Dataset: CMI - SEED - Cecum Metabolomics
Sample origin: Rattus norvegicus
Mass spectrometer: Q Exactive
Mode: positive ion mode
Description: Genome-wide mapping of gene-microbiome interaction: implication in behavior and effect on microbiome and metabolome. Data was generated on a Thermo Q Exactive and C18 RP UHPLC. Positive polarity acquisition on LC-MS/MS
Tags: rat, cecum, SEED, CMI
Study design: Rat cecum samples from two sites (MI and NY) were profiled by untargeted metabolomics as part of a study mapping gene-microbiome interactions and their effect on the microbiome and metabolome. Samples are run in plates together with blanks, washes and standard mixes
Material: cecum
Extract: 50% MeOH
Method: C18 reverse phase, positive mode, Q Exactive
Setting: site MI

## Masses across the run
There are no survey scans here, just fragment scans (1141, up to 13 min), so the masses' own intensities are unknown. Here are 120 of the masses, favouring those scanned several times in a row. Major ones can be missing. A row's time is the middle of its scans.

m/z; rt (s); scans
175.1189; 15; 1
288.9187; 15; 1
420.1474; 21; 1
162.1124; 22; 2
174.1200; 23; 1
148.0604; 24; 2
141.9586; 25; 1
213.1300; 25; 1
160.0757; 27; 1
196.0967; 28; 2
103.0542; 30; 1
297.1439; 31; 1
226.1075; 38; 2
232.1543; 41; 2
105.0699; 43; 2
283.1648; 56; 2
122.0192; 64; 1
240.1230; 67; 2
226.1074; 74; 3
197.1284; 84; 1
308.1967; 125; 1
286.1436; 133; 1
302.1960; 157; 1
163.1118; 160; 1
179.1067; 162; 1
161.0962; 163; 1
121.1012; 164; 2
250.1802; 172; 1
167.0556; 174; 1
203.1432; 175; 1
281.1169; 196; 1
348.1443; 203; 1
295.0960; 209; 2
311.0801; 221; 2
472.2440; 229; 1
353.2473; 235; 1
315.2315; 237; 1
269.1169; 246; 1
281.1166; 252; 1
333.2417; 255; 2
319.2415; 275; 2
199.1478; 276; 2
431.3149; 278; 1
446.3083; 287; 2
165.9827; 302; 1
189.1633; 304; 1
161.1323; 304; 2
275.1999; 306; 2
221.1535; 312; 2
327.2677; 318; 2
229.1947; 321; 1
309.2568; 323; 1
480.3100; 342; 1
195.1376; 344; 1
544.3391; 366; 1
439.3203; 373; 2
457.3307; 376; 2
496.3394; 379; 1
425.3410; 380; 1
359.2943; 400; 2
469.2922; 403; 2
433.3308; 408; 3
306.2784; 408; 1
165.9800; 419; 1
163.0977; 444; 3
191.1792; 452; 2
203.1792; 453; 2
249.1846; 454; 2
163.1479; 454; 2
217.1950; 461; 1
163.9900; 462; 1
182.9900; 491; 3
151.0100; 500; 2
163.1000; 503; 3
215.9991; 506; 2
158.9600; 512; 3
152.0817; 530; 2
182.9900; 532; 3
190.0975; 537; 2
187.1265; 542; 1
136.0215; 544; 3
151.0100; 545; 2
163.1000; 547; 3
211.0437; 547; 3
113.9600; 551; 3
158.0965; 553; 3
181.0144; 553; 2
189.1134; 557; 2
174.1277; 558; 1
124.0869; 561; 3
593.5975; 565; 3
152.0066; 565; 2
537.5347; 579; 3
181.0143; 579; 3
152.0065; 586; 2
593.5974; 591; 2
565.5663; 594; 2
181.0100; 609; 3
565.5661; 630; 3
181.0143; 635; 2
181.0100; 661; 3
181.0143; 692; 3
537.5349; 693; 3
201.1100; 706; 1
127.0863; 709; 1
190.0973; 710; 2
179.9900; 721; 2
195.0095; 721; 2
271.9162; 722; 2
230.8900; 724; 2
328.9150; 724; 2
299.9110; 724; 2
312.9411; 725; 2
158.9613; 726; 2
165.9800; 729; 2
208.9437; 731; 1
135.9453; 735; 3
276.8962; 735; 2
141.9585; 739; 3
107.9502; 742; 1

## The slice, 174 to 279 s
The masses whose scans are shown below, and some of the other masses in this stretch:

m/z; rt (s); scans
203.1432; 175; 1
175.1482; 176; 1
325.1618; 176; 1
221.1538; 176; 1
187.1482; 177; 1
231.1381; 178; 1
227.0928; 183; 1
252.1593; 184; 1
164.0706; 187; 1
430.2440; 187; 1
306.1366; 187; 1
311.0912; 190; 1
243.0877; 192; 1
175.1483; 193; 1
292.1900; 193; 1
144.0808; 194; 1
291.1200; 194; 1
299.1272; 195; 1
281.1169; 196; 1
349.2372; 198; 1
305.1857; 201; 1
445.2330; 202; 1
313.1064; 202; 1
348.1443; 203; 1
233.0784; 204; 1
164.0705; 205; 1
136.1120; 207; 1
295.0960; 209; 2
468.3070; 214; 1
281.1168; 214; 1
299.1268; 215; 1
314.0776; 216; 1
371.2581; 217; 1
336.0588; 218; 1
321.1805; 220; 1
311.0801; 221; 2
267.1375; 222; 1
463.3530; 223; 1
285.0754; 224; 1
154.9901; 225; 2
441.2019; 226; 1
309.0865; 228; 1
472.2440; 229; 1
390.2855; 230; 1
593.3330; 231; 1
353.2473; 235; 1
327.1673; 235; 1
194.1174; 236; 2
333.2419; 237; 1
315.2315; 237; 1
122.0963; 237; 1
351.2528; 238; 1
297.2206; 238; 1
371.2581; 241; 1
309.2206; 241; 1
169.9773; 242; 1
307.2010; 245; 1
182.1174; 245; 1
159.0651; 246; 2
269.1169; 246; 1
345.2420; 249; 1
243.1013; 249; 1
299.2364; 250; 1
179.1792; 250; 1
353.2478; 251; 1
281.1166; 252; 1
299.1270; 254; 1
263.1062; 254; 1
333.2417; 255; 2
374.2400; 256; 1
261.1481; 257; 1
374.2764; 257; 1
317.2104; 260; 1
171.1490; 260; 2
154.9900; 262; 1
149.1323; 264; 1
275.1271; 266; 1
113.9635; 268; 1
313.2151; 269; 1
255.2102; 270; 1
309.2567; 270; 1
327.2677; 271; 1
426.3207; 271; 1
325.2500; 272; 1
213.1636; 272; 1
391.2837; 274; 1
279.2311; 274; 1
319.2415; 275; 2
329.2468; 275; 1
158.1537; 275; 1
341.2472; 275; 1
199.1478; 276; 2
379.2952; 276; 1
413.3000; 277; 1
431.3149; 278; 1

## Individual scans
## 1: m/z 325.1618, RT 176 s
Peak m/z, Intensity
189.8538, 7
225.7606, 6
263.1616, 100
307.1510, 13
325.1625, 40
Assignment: Ion formula C15H26NaO6+; adduct and structure open. (p = 0.96).
Peak formulas, by exact mass:
325.1625 precursor
307.1510 C15H24NaO5+ (loss of H2O)
263.1616 C14H24NaO3+ (loss of CH2O3)

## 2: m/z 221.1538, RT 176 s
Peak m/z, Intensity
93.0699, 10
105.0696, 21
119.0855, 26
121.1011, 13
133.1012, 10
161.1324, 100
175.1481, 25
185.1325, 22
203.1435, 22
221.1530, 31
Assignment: Likely formula C14H20O2 ([M+H]+, ion C14H21O2+). (p = 0.83).
Peak formulas, by exact mass:
221.1530 precursor
203.1435 C14H19O+ (loss of H2O)
185.1325 C14H17+ (loss of 2 H2O)
175.1481 C13H19+ (loss of CH2O2)
161.1324 C12H17+ (loss of C2H4O2)
133.1012 C10H13+ (loss of C4H8O2)
121.1011 C9H13+
119.0855 C9H11+
105.0696 C8H9+
93.0699 C7H9+

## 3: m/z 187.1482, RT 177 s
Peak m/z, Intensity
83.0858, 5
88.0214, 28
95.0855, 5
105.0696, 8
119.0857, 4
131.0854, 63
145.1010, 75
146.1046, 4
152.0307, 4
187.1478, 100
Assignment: Ion formula C14H19+; adduct and structure open. (p = 1.00).
Peak formulas, by exact mass:
187.1478 precursor
145.1010 C11H13+ (loss of C3H6)
131.0854 C10H11+ (loss of C4H8)
119.0857 C9H11+ (loss of C5H8)
105.0696 C8H9+ (loss of C6H10)
95.0855 C7H11+ (loss of C7H8)
83.0858 C6H11+

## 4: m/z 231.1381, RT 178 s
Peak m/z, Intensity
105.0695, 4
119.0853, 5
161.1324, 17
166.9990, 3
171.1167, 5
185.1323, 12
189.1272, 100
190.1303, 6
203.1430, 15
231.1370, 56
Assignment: Ion formula C15H19O2+; adduct and structure open. (p = 1.00).
Peak formulas, by exact mass:
231.1370 precursor
203.1430 C14H19O+ (loss of CO)
189.1272 C13H17O+ (loss of C2H2O)
185.1323 C14H17+ (loss of CH2O2)
171.1167 C13H15+ (loss of C2H4O2)
161.1324 C12H17+ (loss of C3H2O2)
119.0853 C9H11+
105.0695 C8H9+

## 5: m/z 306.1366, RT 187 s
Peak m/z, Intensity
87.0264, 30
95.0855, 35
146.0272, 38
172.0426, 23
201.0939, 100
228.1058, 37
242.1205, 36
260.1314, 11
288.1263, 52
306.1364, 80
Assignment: Likely formula C13H23NO5S ([M+H]+, ion C13H24NO5S+). (p = 0.99). Class: Carboxylic acids and derivatives.
Peak formulas, by exact mass:
306.1364 precursor
288.1263 C13H22NO4S+ (loss of H2O)
260.1314 C12H22NO3S+ (loss of CH2O2)
242.1205 C12H20NO2S+ (loss of CH2O2 + H2O)
228.1058 C11H18NO2S+ (loss of C2H6O3)
201.0939 C10H17O2S+
172.0426 C7H10NO2S+
146.0272 C5H8NO2S+
95.0855 C7H11+
87.0264 C4H7S+

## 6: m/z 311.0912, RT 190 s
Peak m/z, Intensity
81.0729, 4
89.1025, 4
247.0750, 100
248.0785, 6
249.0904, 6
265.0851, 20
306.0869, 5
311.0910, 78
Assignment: Ion formula C18H15O5+; adduct and structure open. (p = 1.00).
Peak formulas, by exact mass:
311.0910 precursor
265.0851 C17H13O3+ (loss of CH2O2)
249.0904 C17H13O2+ (loss of CH2O3)
247.0750 C17H11O2+ (loss of CH2O2 + H2O)

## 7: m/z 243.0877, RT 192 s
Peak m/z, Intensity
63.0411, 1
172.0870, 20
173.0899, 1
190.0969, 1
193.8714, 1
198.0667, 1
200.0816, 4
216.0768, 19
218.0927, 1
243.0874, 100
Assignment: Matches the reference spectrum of lumichrome. Formula C12H10N4O2, ion [M+H]+, structure n1c2cc(C)c(C)cc2nc2c(O)nc(O)nc12. Class: Organoheterocyclic compounds / Pteridines and derivatives.
Peak formulas, by exact mass:
243.0874 precursor
216.0768 C11H10N3O2+ (loss of HCN)
200.0816 C11H10N3O+ (loss of HNCO)
198.0667 C11H8N3O+ (loss of CH3NO)
172.0870 C10H10N3+ (loss of C2HNO2)

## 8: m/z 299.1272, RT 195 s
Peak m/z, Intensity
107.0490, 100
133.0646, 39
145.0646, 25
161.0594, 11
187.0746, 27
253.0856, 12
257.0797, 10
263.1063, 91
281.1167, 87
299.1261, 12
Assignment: Enterolactone, C18H18O4, [M+H]+, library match (level 2). SMILES c1c(O)cccc1CC1C(=O)OCC1Cc1cccc(O)c1 Regioisomers cannot be ruled out by MS2. Belongs to Lignans, neolignans and related compounds / Furanoid lignans.
Peak formulas, by exact mass:
299.1261 precursor
281.1167 C18H17O3+ (loss of H2O)
263.1063 C18H15O2+ (loss of 2 H2O)
187.0746 C12H11O2+
161.0594 C10H9O2+
145.0646 C10H9O+
133.0646 C9H9O+
107.0490 C7H7O+ from *Cc1cccc(O)c1

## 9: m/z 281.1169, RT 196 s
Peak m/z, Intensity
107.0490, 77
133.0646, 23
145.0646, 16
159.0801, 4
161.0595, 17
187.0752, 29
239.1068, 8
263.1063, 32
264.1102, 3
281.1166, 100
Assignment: Elutes with scan 8, and together they fit one molecule, C18H18O4, as [M+H]+ there and [M+H-H2O]+ here. That would make the ion C18H17O3+.
Peak formulas, by exact mass:
281.1166 precursor
263.1063 C18H15O2+ (loss of H2O)
239.1068 C16H15O2+ (loss of C2H2O)
187.0752 C12H11O2+ (loss of C6H6O)
161.0595 C10H9O2+
159.0801 C11H11O+
145.0646 C10H9O+
133.0646 C9H9O+
107.0490 C7H7O+

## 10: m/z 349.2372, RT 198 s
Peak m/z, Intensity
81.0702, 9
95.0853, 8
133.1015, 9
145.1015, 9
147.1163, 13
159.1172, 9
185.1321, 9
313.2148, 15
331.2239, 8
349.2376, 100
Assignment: Ion formula C21H33O4+; adduct and structure open. (p = 0.99). Class: Steroids and steroid derivatives.
Ranked candidates for C21H32O4 [M+H]+:
Alfadolone, CC12CC(=O)C3C(CCC4CC(O)CCC43C)C1CCC2C(=O)CO: 0.23
CC(=O)C1(O)CCC2C3CCC4CC(O)CCC4(C)C3C(=O)CC21C: 0.15
5beta-dihydrocorticosterone, CC12CC(O)C3C(CCC4CC(=O)CCC43C)C1CCC2C(=O)CO: 0.08
CC(=O)C1(O)CCC2C3CCC4CC(=O)CCC4(C)C3C(O)CC21C: 0.07
CC(=O)C1(O)CCC2C3CC(O)C4CC(=O)CCC4(C)C3CCC21C: 0.03
not listed: 0.44
Peak formulas, by exact mass:
349.2376 precursor
313.2148 C21H29O2+ (loss of 2 H2O)
185.1321 C14H17+
159.1172 C12H15+
147.1163 C11H15+
145.1015 C11H13+
133.1015 C10H13+
95.0853 C7H11+
81.0702 C6H9+

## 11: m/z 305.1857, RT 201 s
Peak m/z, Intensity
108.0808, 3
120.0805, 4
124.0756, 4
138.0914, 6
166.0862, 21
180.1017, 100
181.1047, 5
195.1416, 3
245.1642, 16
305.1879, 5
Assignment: Ion formula C17H25N2O3+; adduct and structure open. (p = 0.98).
Peak formulas, by exact mass:
305.1879 precursor
245.1642 C15H21N2O+ (loss of C2H4O2)
180.1017 C10H14NO2+
166.0862 C9H12NO2+
138.0914 C8H12NO+
124.0756 C7H10NO+

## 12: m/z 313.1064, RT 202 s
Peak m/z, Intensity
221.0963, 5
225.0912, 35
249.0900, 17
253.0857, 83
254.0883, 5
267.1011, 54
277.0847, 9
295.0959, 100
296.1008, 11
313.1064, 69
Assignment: Likely formula C18H16O5 ([M+H]+, ion C18H17O5+). (p = 0.90).
Peak formulas, by exact mass:
313.1064 precursor
295.0959 C18H15O4+ (loss of H2O)
277.0847 C18H13O3+ (loss of 2 H2O)
267.1011 C17H15O3+ (loss of CH2O2)
253.0857 C16H13O3+ (loss of C2H4O2)
249.0900 C17H13O2+ (loss of CH2O2 + H2O)
225.0912 C15H13O2+ (loss of C3H4O3)
221.0963 C16H13O+ (loss of C2H4O4)

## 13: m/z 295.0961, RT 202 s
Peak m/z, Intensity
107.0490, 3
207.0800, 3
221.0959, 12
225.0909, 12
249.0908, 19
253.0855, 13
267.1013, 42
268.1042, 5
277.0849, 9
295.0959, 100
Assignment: Ion formula C18H15O4+; adduct and structure open. (p = 1.00).
Peak formulas, by exact mass:
295.0959 precursor
277.0849 C18H13O3+ (loss of H2O)
267.1013 C17H15O3+ (loss of CO)
253.0855 C16H13O3+ (loss of C2H2O)
249.0908 C17H13O2+ (loss of CH2O2)
225.0909 C15H13O2+ (loss of C3H2O2)
221.0959 C16H13O+ (loss of C2H2O3)
207.0800 C15H11O+ (loss of C3H4O3)
107.0490 C7H7O+

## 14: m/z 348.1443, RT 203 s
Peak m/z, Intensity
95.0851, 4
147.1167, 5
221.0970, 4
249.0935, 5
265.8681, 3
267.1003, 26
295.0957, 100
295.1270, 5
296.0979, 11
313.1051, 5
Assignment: Likely formula C18H18O6 ([M+NH4]+, ion C18H22NO6+). (p = 0.97).
Peak formulas, by exact mass:
295.0957 C18H15O4+ (loss of 2 H2O + NH3)
147.1167 C11H15+

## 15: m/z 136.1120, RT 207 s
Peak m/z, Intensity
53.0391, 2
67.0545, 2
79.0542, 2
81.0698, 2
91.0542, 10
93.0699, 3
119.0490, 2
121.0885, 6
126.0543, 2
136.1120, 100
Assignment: Ion formula C9H14N+; adduct and structure open. (p = 1.00).
Peak formulas, by exact mass:
136.1120 precursor
121.0885 C8H11N+•
93.0699 C7H9+ (loss of C2H5N)
91.0542 C7H7+ (loss of C2H7N)
81.0698 C6H9+ (loss of C3H5N)
79.0542 C6H7+ (loss of C3H7N)
67.0545 C5H7+ (loss of C4H7N)
53.0391 C4H5+ (loss of C5H9N)

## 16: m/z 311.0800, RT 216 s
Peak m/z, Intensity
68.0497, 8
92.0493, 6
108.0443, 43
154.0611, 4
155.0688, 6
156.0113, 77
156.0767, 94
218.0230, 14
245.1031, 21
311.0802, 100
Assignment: Putatively Sulfadimethoxine (C12H14N4O4S, [M+H]+): O=S(=O)(Nc1cc(OC)nc(OC)n1)c1ccc(N)cc1 The spectrum does not separate it from Sulfadoxine (COc1ncnc(NS(=O)(=O)c2ccc(N)cc2)c1OC). Compound class: Benzenoids > Benzene and substituted derivatives.
Peak formulas, by exact mass:
311.0802 precursor
245.1031 C12H13N4O2+ (loss of H2O2S)
218.0230 C6H8N3O4S+ (loss of C6H7N)
156.0767 C6H10N3O2+
156.0113 C6H6NO2S+
154.0611 C6H8N3O2+
108.0443 C6H6NO+
92.0493 C6H6N+

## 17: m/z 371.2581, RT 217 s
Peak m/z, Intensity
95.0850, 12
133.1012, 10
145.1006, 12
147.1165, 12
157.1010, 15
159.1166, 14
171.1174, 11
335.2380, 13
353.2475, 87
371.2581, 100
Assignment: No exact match. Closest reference: ChenoDeoxyCholic acid, CC(CCC(=O)O)C1CCC2C3C(O)CC4CC(O)CCC4(C)C3CCC12C ([M+H-H2O]+ 375.2894), shifted by -4.0313 (-H4). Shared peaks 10, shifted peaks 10. Ion formula C24H35O3+. Treat the relationship as a lead only.
Peak formulas, by exact mass:
371.2581 precursor
353.2475 C24H33O2+ (loss of H2O)
335.2380 C24H31O+ (loss of 2 H2O)
171.1174 C13H15+
159.1166 C12H15+
157.1010 C12H13+
147.1165 C11H15+
145.1006 C11H13+
133.1012 C10H13+
95.0850 C7H11+

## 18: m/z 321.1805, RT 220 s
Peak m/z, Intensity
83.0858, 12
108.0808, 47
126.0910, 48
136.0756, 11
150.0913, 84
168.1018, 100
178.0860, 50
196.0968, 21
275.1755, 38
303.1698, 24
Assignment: Likely formula C17H24N2O4 ([M+H]+, ion C17H25N2O4+). (p = 0.91).
Peak formulas, by exact mass:
303.1698 C17H23N2O3+ (loss of H2O)
275.1755 C16H23N2O2+ (loss of CH2O2)
196.0968 C10H14NO3+
178.0860 C10H12NO2+
168.1018 C9H14NO2+
150.0913 C9H12NO+
136.0756 C8H10NO+
126.0910 C7H12NO+
108.0808 C7H10N+
83.0858 C6H11+

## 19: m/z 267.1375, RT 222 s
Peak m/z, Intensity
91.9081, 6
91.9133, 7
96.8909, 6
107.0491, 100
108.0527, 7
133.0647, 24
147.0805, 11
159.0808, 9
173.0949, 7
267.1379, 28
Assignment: Likely formula C18H18O2 ([M+H]+, ion C18H19O2+). (p = 0.77).
Ranked candidates for C18H18O2 [M+H]+:
4b,5,6,10b,11,12-hexahydrochrysene-2,8-diol, Oc1ccc2c(c1)CCC1c3ccc(O)cc3CCC21: 0.08
Oc1ccc2c(c1)CCC1(C2)Cc2ccc(O)cc2C1: 0.05
Oc1ccc2c(c1)CC1(CC2)Cc2ccc(O)cc2C1: 0.04
not listed: 0.83
Peak formulas, by exact mass:
267.1379 precursor
159.0808 C11H11O+
147.0805 C10H11O+
133.0647 C9H9O+
107.0491 C7H7O+

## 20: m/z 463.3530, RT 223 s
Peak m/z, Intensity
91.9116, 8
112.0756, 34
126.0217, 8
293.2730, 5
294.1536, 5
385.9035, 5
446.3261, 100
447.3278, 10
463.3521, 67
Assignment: Best ion formula, uncertain: C27H47N2O4+. (p = 0.82).
Peak formulas, by exact mass:
463.3521 precursor
446.3261 C27H44NO4+ (loss of NH3)
112.0756 C6H10NO+

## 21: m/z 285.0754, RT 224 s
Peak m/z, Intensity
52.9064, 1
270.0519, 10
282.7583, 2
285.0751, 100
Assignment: Likely formula C16H12O5 ([M+H]+, ion C16H13O5+). (p = 0.77).
Peak formulas, by exact mass:
285.0751 precursor
270.0519 C15H10O5+•

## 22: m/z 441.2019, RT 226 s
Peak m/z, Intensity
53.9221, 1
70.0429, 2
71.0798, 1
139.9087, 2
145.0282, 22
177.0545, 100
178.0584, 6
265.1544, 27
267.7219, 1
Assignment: [M+H]+ of C24H28N2O6: Diferuloyl putrescine, COc1cc(C=CC(=O)NCCCCNC(=O)C=Cc2ccc(O)c(OC)c2)ccc1O. (p = 0.94). Class: Cinnamic acids and derivatives.
Ranked candidates for C24H28N2O6 [M+H]+:
Diferuloyl putrescine, COc1cc(C=CC(=O)NCCCCNC(=O)C=Cc2ccc(O)c(OC)c2)ccc1O: 0.94
not listed: 0.06
Peak formulas, by exact mass:
265.1544 C14H21N2O3+ from *NCCCCNC(=O)C=Cc1ccc(O)c(OC)c1
177.0545 C10H9O3+ feruloyl acylium
145.0282 C9H5O2+

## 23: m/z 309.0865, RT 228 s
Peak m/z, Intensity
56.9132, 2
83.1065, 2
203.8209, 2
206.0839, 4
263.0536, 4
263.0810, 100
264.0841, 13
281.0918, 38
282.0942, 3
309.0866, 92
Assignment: [M+H]+ of C17H12N2O4, probably Flazin, O=C(O)c1cc2c([nH]c3ccccc32)c(-c2ccc(CO)o2)n1. (p = 0.75).
Ranked candidates for C17H12N2O4 [M+H]+:
Flazin, O=C(O)c1cc2c([nH]c3ccccc32)c(-c2ccc(CO)o2)n1: 0.75
not listed: 0.25
Peak formulas, by exact mass:
309.0866 precursor
281.0918 C16H13N2O3+ (loss of CO)
263.0810 C16H11N2O2+ (loss of CH2O2)

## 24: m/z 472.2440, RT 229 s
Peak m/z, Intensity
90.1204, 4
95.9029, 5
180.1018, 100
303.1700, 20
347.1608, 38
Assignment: Tentative formulas, best first: C25H34N3O6+, score 0.30. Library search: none.

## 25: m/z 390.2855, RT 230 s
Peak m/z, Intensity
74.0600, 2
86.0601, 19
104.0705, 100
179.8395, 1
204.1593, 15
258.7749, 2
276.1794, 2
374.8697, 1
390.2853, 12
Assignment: Best ion formula, uncertain: C20H40NO6+. This scan alone may not settle the call. (p = 0.76).
Peak formulas, by exact mass:
390.2853 precursor
204.1593 C10H22NO3+
104.0705 C4H10NO2+
86.0601 C4H8NO+

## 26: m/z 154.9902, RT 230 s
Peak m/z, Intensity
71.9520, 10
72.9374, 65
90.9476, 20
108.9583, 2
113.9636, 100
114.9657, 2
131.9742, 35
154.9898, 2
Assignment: Likely inorganic or metal-containing ion. (p = 0.80)

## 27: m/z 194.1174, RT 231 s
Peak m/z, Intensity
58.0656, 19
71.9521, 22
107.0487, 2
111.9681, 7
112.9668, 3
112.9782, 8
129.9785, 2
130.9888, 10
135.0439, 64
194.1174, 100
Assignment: Likely formula C11H16NO2 ([M]+, ion C11H16NO2+). (p = 0.81).
Ranked candidates for C11H16NO2 [M]+:
(4-carboxyphenyl)methyl-trimethylazanium, C[N+](C)(C)Cc1ccc(C(=O)O)cc1: 0.48
(3-carboxyphenyl)methyl-trimethylazanium, C[N+](C)(C)Cc1cccc(C(=O)O)c1: 0.03
not listed: 0.49
Peak formulas, by exact mass:
194.1174 precursor
135.0439 C8H7O2+ (loss of C3H9N)
58.0656 C3H8N+

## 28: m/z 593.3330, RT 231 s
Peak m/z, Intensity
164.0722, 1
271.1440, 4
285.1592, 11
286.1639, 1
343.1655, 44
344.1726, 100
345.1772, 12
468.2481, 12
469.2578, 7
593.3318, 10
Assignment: Likely formula C33H44N4O6 ([M+H]+, ion C33H45N4O6+). (p = 0.74). Class: Tetrapyrroles and derivatives.
Ranked candidates for C33H44N4O6 [M+H]+:
CCC1=C(C)C(Cc2[nH]c(C=C3N=C(CC4NC(=O)C(C)C4CC)C(C)=C3CCC(=O)O)c(CCC(=O)O)c2C)NC1=O (in silico): 0.16
not listed: 0.84
Peak formulas, by exact mass:
593.3318 precursor
469.2578 C28H37O6+
468.2481 C26H34N3O5+
344.1726 C19H24N2O4+•
343.1655 C19H23N2O4+
285.1592 C17H21N2O2+
271.1440 C16H19N2O2+

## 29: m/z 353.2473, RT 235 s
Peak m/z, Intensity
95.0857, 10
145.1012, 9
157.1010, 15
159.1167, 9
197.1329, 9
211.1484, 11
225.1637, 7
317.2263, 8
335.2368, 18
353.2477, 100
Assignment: Ion formula C24H33O2+; adduct and structure open. (p = 0.99). Class: Steroids and steroid derivatives.
Peak formulas, by exact mass:
353.2477 precursor
335.2368 C24H31O+ (loss of H2O)
317.2263 C24H29+ (loss of 2 H2O)
225.1637 C17H21+
211.1484 C16H19+
197.1329 C15H17+
159.1167 C12H15+
157.1010 C12H13+
145.1012 C11H13+
95.0857 C7H11+

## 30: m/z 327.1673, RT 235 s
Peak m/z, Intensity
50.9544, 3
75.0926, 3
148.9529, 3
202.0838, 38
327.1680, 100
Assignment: Likely formula C17H24N2O3 ([M+Na]+, ion C17H24N2NaO3+). (p = 0.84).
Ranked candidates for C17H24N2O3 [M+Na]+:
Tilisolol, Cn1cc(OCC(O)CNC(C)(C)C)c2ccccc2c1=O: 0.10
not listed: 0.90
Peak formulas, by exact mass:
327.1680 precursor
202.0838 C10H13NNaO2+
75.0926 C3H11N2+

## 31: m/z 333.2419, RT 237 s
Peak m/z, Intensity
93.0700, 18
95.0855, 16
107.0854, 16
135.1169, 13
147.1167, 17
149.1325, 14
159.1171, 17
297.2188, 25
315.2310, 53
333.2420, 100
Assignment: [M+H]+ of C21H32O3; a weak lead is Alfaxalone, CC(=O)C1CCC2C3CCC4CC(O)CCC4(C)C3C(=O)CC12C or something close to it. (p = 0.58).
Ranked candidates for C21H32O3 [M+H]+:
Alfaxalone, CC(=O)C1CCC2C3CCC4CC(O)CCC4(C)C3C(=O)CC12C: 0.22
CC(=O)C1CCC2C3CCC4CCC(O)CC4(C)C3C(=O)CC12C: 0.04
CC(=O)C1CCC2C3CCC4CC(O)C(=O)CC4(C)C3CCC12C: 0.03
not listed: 0.71
Peak formulas, by exact mass:
333.2420 precursor
315.2310 C21H31O2+ (loss of H2O)
159.1171 C12H15+
149.1325 C11H17+
147.1167 C11H15+
135.1169 C10H15+
107.0854 C8H11+
95.0855 C7H11+
93.0700 C7H9+

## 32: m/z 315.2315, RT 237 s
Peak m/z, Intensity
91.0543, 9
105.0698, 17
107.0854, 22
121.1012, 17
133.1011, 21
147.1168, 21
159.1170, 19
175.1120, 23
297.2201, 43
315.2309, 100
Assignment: Appears at about the same time as scan 31, and together they fit one molecule, C21H32O3, as [M+H]+ there and [M+H-H2O]+ here. So this ion is probably C21H31O2+.
Peak formulas, by exact mass:
315.2309 precursor
297.2201 C21H29O+ (loss of H2O)
175.1120 C12H15O+
159.1170 C12H15+
147.1168 C11H15+
133.1011 C10H13+
121.1012 C9H13+
107.0854 C8H11+
105.0698 C8H9+
91.0543 C7H7+

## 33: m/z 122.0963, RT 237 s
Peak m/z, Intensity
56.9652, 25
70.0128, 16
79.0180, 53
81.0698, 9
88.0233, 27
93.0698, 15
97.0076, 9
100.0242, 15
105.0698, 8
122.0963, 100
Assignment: Best ion formula, uncertain: C8H12N+.

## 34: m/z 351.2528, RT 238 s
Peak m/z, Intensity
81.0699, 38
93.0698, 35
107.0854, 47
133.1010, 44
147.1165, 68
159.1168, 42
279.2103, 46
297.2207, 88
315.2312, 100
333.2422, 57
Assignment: Likely formula C21H34O4 ([M+H]+, ion C21H35O4+). (p = 0.95). Class: Steroids and steroid derivatives.
Ranked candidates for C21H34O4 [M+H]+:
3alpha,20alpha,21-Trihydroxy-5beta-pregnane-11-one, CC12CC(=O)C3C(CCC4CC(O)CCC43C)C1CCC2C(O)CO: 0.30
Pregnanetriolone, CC(O)C1(O)CCC2C3CCC4CC(O)CCC4(C)C3C(=O)CC21C: 0.07
not listed: 0.63
Peak formulas, by exact mass:
333.2422 C21H33O3+ (loss of H2O)
315.2312 C21H31O2+ (loss of 2 H2O)
297.2207 C21H29O+ (loss of 3 H2O)
279.2103 C21H27+
159.1168 C12H15+
147.1165 C11H15+
133.1010 C10H13+
107.0854 C8H11+
93.0698 C7H9+
81.0699 C6H9+

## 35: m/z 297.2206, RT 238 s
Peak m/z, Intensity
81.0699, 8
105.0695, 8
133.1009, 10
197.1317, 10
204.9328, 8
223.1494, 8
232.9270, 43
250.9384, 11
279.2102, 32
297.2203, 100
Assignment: Appears at about the same time as scan 31, and together they fit one molecule, C21H32O3, as [M+H]+ there and [M+H-2H2O]+ here. The ion is then C21H29O+.
Ranked candidates for C21H28O [M+H]+:
CC(=O)C1CCC2C3=CC=C4C=CCCC4(C)C3CCC12C: 0.15
CC(=O)C1CCC2C3C=CC4=CC=CCC4(C)C3CCC12C: 0.06
CC(=O)C1=CCC2C3=CC=C4CCCCC4(C)C3CCC12C: 0.06
not listed: 0.73
Peak formulas, by exact mass:
297.2203 precursor
279.2102 C21H27+ (loss of H2O)
197.1317 C15H17+
133.1009 C10H13+
105.0695 C8H9+
81.0699 C6H9+

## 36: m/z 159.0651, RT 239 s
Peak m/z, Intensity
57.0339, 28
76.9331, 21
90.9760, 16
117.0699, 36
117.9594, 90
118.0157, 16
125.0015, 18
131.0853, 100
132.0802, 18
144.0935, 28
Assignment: Best ion formula, uncertain: C7H11O4+. This scan alone may not settle the call.

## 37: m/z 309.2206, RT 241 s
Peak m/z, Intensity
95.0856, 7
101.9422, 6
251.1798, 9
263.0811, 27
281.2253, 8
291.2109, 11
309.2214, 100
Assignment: Best ion formula, uncertain: C22H29O+. (p = 0.78).
Peak formulas, by exact mass:
309.2214 precursor
291.2109 C22H27+ (loss of H2O)
281.2253 C21H29+ (loss of CO)
251.1798 C19H23+ (loss of C3H6O)
95.0856 C7H11+

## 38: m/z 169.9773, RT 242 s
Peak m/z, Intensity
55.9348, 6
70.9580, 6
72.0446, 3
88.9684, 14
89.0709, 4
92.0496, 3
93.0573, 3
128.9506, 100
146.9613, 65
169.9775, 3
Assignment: Likely inorganic or metal-containing ion. (p = 0.80)

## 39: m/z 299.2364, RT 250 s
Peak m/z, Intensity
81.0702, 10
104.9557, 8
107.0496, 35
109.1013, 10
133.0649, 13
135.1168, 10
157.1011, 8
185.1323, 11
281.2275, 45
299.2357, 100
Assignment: Ion formula C21H31O+; adduct and structure open. (p = 1.00). Class: Steroids and steroid derivatives.
Ranked candidates:
5beta-pregnan-3,20-dione, CC(=O)C1CCC2C3CCC4CC(=O)CCC4(C)C3CCC12C as [M+H-H2O]+: 0.14
C=CC1CCC2(C)C(=CCC3C4CCC(=O)C4(C)CCC32)C1 as [M+H]+: 0.06
C=C1CC2C3CC=C4CC(C)CCC4(C)C3CCC2(C)C1=O as [M+H]+: 0.04
CC12CCC3C(CCC4CCCCC43C)C1C=CC2=CC=O as [M+H]+: 0.04
CC1=CC2=CCC3C(CCC4(C)C(C=O)CCC34)C2(C)CC1 as [M+H]+: 0.04
not listed: 0.68
Peak formulas, by exact mass:
299.2357 precursor
185.1323 C14H17+
157.1011 C12H13+
135.1168 C10H15+
133.0649 C9H9O+
109.1013 C8H13+
107.0496 C7H7O+
81.0702 C6H9+

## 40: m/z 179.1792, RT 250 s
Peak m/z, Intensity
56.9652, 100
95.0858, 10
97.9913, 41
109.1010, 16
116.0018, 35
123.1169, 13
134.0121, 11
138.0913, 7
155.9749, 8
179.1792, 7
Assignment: Ion formula C13H23+; adduct and structure open. Much of the strong signal is not assigned to this ion.

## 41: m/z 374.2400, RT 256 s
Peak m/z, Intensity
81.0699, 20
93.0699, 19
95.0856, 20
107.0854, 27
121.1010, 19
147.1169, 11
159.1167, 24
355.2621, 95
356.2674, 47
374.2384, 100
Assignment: Low-mass fragments fit 159.1167 C12H15+, 147.1169 C11H15+, 121.1010 C9H13+, 107.0854 C8H11+, 95.0856 C7H11+, 93.0699 C7H9+, 81.0699 C6H9+. No formula scored well. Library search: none.

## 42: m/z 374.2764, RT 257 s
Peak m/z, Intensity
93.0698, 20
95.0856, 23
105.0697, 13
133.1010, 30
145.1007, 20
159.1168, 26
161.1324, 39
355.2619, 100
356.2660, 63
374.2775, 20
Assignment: Ion formula C24H37O3+; adduct and structure open. The selected precursor is its M+1 isotope peak. (p = 0.97)

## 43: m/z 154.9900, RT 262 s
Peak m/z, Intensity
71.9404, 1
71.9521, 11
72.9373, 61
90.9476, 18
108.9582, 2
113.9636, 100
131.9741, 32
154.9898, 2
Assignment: Likely inorganic or metal-containing ion. (p = 0.80)

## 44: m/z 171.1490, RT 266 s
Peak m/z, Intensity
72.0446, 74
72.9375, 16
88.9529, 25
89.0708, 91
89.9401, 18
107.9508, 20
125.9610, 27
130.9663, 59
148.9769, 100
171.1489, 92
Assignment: Best ion formula, uncertain: C9H19N2O+.

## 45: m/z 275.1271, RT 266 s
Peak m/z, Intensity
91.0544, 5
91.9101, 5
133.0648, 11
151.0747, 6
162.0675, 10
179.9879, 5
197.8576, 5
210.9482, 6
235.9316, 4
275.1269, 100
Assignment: Best ion formula, uncertain: C16H19O4+. (p = 0.81).
Peak formulas, by exact mass:
275.1269 precursor
162.0675 C10H10O2+•
151.0747 C9H11O2+
133.0648 C9H9O+
91.0544 C7H7+

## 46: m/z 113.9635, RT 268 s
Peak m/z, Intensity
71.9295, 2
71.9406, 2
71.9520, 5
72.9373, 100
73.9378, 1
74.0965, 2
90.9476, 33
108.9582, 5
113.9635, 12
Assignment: Likely inorganic or metal-containing ion. (p = 0.80)

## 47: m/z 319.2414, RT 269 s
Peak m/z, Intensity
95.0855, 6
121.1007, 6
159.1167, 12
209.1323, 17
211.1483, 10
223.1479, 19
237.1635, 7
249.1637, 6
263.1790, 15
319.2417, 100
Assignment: Best ion formula, uncertain: C24H31+. (p = 0.77).
Peak formulas, by exact mass:
319.2417 precursor
263.1790 C20H23+ (loss of C4H8)
249.1637 C19H21+ (loss of C5H10)
237.1635 C18H21+ (loss of C6H10)
223.1479 C17H19+ (loss of C7H12)
211.1483 C16H19+
209.1323 C16H17+
159.1167 C12H15+
121.1007 C9H13+
95.0855 C7H11+

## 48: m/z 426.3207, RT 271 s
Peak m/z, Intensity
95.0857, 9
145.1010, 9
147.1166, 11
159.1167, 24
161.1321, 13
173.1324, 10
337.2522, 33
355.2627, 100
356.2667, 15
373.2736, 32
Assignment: [M+NH4]+ of C24H40O5, probably Muricholic acid, CC(CCC(=O)O)C1CCC2C3C(O)C(O)C4CC(O)CCC4(C)C3CCC12C. (p = 0.73). Class: Steroids and steroid derivatives.
Ranked candidates for C24H40O5 [M+NH4]+:
Muricholic acid, CC(CCC(=O)O)C1CCC2C3C(O)C(O)C4CC(O)CCC4(C)C3CCC12C: 0.73
CC(CCC(=O)O)C1CCC2C3C(O)CC4CC(O)CCC4(C)C3C(O)CC12C: 0.05
not listed: 0.22
Peak formulas, by exact mass:
373.2736 C24H37O3+ (loss of 2 H2O + NH3)
355.2627 C24H35O2+
337.2522 C24H33O+
173.1324 C13H17+
161.1321 C12H17+
159.1167 C12H15+
147.1166 C11H15+
145.1010 C11H13+
95.0857 C7H11+

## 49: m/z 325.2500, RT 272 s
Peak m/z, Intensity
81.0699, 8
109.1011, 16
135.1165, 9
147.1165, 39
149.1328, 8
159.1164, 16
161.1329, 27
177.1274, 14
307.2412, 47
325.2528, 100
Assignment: Low-mass fragments fit 161.1329 C12H17+, 159.1164 C12H15+, 149.1328 C11H17+, 147.1165 C11H15+, 135.1165 C10H15+, 109.1011 C8H13+, 81.0699 C6H9+. No formula scored well. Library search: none.

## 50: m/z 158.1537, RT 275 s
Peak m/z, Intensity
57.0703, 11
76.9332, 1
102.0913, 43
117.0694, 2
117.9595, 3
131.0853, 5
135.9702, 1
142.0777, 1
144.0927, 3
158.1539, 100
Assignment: Likely formula C9H19NO ([M+H]+, ion C9H20NO+). This scan alone may not settle the call. (p = 0.93).
Peak formulas, by exact mass:
158.1539 precursor
102.0913 C5H12NO+ (loss of C4H8)
57.0703 C4H9+

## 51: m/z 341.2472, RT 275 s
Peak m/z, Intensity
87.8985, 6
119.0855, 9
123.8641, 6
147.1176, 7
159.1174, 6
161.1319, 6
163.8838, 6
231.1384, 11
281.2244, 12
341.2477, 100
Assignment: Best ion formula, uncertain: C23H33O2+. (p = 0.86). Class: Steroids and steroid derivatives.
Ranked candidates for C23H32O2 [M+H]+:
CC=C1CCC2C(=C1C)CC1C2CC=C2CC(OC(C)=O)CCC21C: 0.16
C#CC1(OC(C)=O)CCC2C3CCC4CC=CCC4(C)C3CCC21C: 0.15
C=C1CC2(C)CCC3C(CC=C4CC(OC(C)=O)CCC43C)C2C1=C: 0.10
C=CC1=CCC2C3CC=C4CC(OC(C)=O)CCC4(C)C3CCC12C: 0.10
CC(=O)OC1CCC2(C)C(=CCC3C4=CC(C)=C(C)C4(C)CCC32)C1: 0.04
not listed: 0.45
Peak formulas, by exact mass:
341.2477 precursor
231.1384 C15H19O2+
161.1319 C12H17+
159.1174 C12H15+
147.1176 C11H15+
119.0855 C9H11+

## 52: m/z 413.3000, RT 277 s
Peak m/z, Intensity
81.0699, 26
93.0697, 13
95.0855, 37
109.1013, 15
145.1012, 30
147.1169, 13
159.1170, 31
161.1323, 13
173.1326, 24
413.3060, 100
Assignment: Low-mass fragments fit 173.1326 C13H17+, 161.1323 C12H17+, 159.1170 C12H15+, 147.1169 C11H15+, 145.1012 C11H13+, 109.1013 C8H13+, 95.0855 C7H11+, 93.0697 C7H9+, 81.0699 C6H9+. No formula scored well. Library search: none.

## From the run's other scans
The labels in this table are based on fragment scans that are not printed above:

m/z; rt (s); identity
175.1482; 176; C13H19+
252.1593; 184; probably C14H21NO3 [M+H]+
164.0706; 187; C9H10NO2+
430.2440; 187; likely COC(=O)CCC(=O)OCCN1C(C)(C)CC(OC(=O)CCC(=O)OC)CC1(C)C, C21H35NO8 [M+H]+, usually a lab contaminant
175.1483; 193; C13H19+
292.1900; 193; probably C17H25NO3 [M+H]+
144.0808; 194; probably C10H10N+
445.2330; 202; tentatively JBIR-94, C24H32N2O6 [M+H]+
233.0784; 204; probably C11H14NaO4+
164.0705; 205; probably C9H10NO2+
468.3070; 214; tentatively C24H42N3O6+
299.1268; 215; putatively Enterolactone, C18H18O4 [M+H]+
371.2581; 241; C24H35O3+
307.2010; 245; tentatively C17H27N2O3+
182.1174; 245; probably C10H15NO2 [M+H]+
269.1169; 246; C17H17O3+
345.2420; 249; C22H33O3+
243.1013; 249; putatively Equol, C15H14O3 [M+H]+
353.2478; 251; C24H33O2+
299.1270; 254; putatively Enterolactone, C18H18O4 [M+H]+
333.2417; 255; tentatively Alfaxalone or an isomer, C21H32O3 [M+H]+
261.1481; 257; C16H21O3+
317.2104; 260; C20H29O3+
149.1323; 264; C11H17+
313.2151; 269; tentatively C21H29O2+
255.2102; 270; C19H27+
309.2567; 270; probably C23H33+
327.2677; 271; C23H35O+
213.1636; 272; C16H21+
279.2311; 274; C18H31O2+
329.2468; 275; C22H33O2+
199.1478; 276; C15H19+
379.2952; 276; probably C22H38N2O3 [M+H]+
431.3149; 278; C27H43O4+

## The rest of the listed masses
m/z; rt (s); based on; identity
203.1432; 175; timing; probably [M+H-H2O]+ of the molecule that gives 221.1538 (C14H20O2)
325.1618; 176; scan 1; C15H26NaO6+
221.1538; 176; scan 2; probably C14H20O2 [M+H]+
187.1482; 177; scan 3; C14H19+
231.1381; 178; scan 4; C15H19O2+
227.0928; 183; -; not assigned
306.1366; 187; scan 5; probably C13H23NO5S [M+H]+
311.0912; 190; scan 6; C18H15O5+
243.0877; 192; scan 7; putatively lumichrome, C12H10N4O2 [M+H]+
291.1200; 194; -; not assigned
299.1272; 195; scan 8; putatively Enterolactone, C18H18O4 [M+H]+
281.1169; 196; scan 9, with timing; probably [M+H-H2O]+ of the molecule that gives 299.1272 (putatively Enterolactone)
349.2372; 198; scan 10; C21H33O4+
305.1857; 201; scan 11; C17H25N2O3+
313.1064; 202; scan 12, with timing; probably [M+H-H2O]+ of the molecule that gives 348.1443 (C18H18O6)
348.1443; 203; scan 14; probably C18H18O6 [M+NH4]+
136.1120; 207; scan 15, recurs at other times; C9H14N+ (perhaps background, or a peak's tail)
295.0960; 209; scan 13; C18H15O4+
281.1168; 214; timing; probably [M+H-H2O]+ of the molecule that gives 299.1268 (putatively Enterolactone)
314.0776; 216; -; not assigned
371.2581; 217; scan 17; C24H35O3+
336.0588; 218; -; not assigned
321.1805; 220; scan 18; probably C17H24N2O4 [M+H]+
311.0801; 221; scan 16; putatively Sulfadimethoxine or an isomer, C12H14N4O4S [M+H]+, often an added standard
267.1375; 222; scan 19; probably C18H18O2 [M+H]+
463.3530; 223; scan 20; tentatively C27H47N2O4+
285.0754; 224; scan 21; probably C16H12O5 [M+H]+
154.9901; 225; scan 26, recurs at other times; probably an inorganic or metal-containing ion (perhaps background, or a peak's tail)
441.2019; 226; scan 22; Diferuloyl putrescine, C24H28N2O6 [M+H]+
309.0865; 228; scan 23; likely Flazin, C17H12N2O4 [M+H]+
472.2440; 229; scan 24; not assigned
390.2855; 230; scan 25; tentatively C20H40NO6+
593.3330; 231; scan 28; probably C33H44N4O6 [M+H]+
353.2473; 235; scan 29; C24H33O2+
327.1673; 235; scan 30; probably C17H24N2O3 [M+Na]+
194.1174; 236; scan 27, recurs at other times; probably C11H16NO2 [M]+ (perhaps background, or a peak's tail)
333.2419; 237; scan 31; tentatively Alfaxalone or an isomer, C21H32O3 [M+H]+
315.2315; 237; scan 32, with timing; probably [M+H-H2O]+ of the molecule that gives 333.2419 (tentatively Alfaxalone or an isomer)
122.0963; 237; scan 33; tentatively C8H12N+
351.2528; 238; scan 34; probably C21H34O4 [M+H]+
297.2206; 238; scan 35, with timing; probably [M+H-2H2O]+ of the molecule that gives 333.2419 (tentatively Alfaxalone or an isomer)
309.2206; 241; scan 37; tentatively C22H29O+
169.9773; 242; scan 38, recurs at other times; probably an inorganic or metal-containing ion (perhaps background, or a peak's tail)
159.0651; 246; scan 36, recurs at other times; tentatively C7H11O4+ (perhaps background, or a peak's tail)
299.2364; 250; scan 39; C21H31O+
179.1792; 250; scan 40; probably C13H23+ (the spectrum may be mixed)
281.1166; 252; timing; probably [M+H-H2O]+ of the molecule that gives 299.1270 (putatively Enterolactone)
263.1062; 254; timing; probably [M+H-2H2O]+ of the molecule that gives 299.1270 (putatively Enterolactone)
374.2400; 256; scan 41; not assigned
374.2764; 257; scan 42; perhaps an isotope peak of C24H37O3+
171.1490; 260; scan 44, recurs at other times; tentatively C9H19N2O+ (perhaps background, or a peak's tail)
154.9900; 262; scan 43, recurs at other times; probably an inorganic or metal-containing ion (perhaps background, or a peak's tail)
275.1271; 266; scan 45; tentatively C16H19O4+
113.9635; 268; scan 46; probably an inorganic or metal-containing ion
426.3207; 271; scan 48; likely Muricholic acid, C24H40O5 [M+NH4]+
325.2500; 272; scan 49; not assigned
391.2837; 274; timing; probably [M+H-H2O]+ of the molecule that gives 426.3207 (likely Muricholic acid)
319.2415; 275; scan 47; tentatively C24H31+
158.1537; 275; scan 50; probably C9H19NO [M+H]+
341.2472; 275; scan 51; tentatively C23H33O2+
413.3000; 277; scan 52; not assigned

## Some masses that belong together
- At 176 s, 2 masses probably come from one molecule, C14H20O2: 221.1538 [M+H]+ and 203.1432 [M+H-H2O]+.
- At 195 s, 2 masses probably come from one molecule, putatively Enterolactone (C18H18O4): 299.1272 [M+H]+ and 281.1169 [M+H-H2O]+.
- At 203 s, 2 masses probably come from one molecule, C18H18O6: 348.1443 [M+NH4]+ and 313.1064 [M+H-H2O]+.
- At 215 s, 2 masses probably come from one molecule, putatively Enterolactone (C18H18O4): 299.1268 [M+H]+ and 281.1168 [M+H-H2O]+.
- At 237 s, 3 masses probably come from one molecule, tentatively Alfaxalone or an isomer (C21H32O3): 333.2419 [M+H]+, 315.2315 [M+H-H2O]+ and 297.2206 [M+H-2H2O]+.
- At 254 s, 3 masses probably come from one molecule, putatively Enterolactone (C18H18O4): 299.1270 [M+H]+, 281.1166 [M+H-H2O]+ and 263.1062 [M+H-2H2O]+.
- At 271 s, 2 masses probably come from one molecule, likely Muricholic acid (C24H40O5): 426.3207 [M+NH4]+ and 391.2837 [M+H-H2O]+.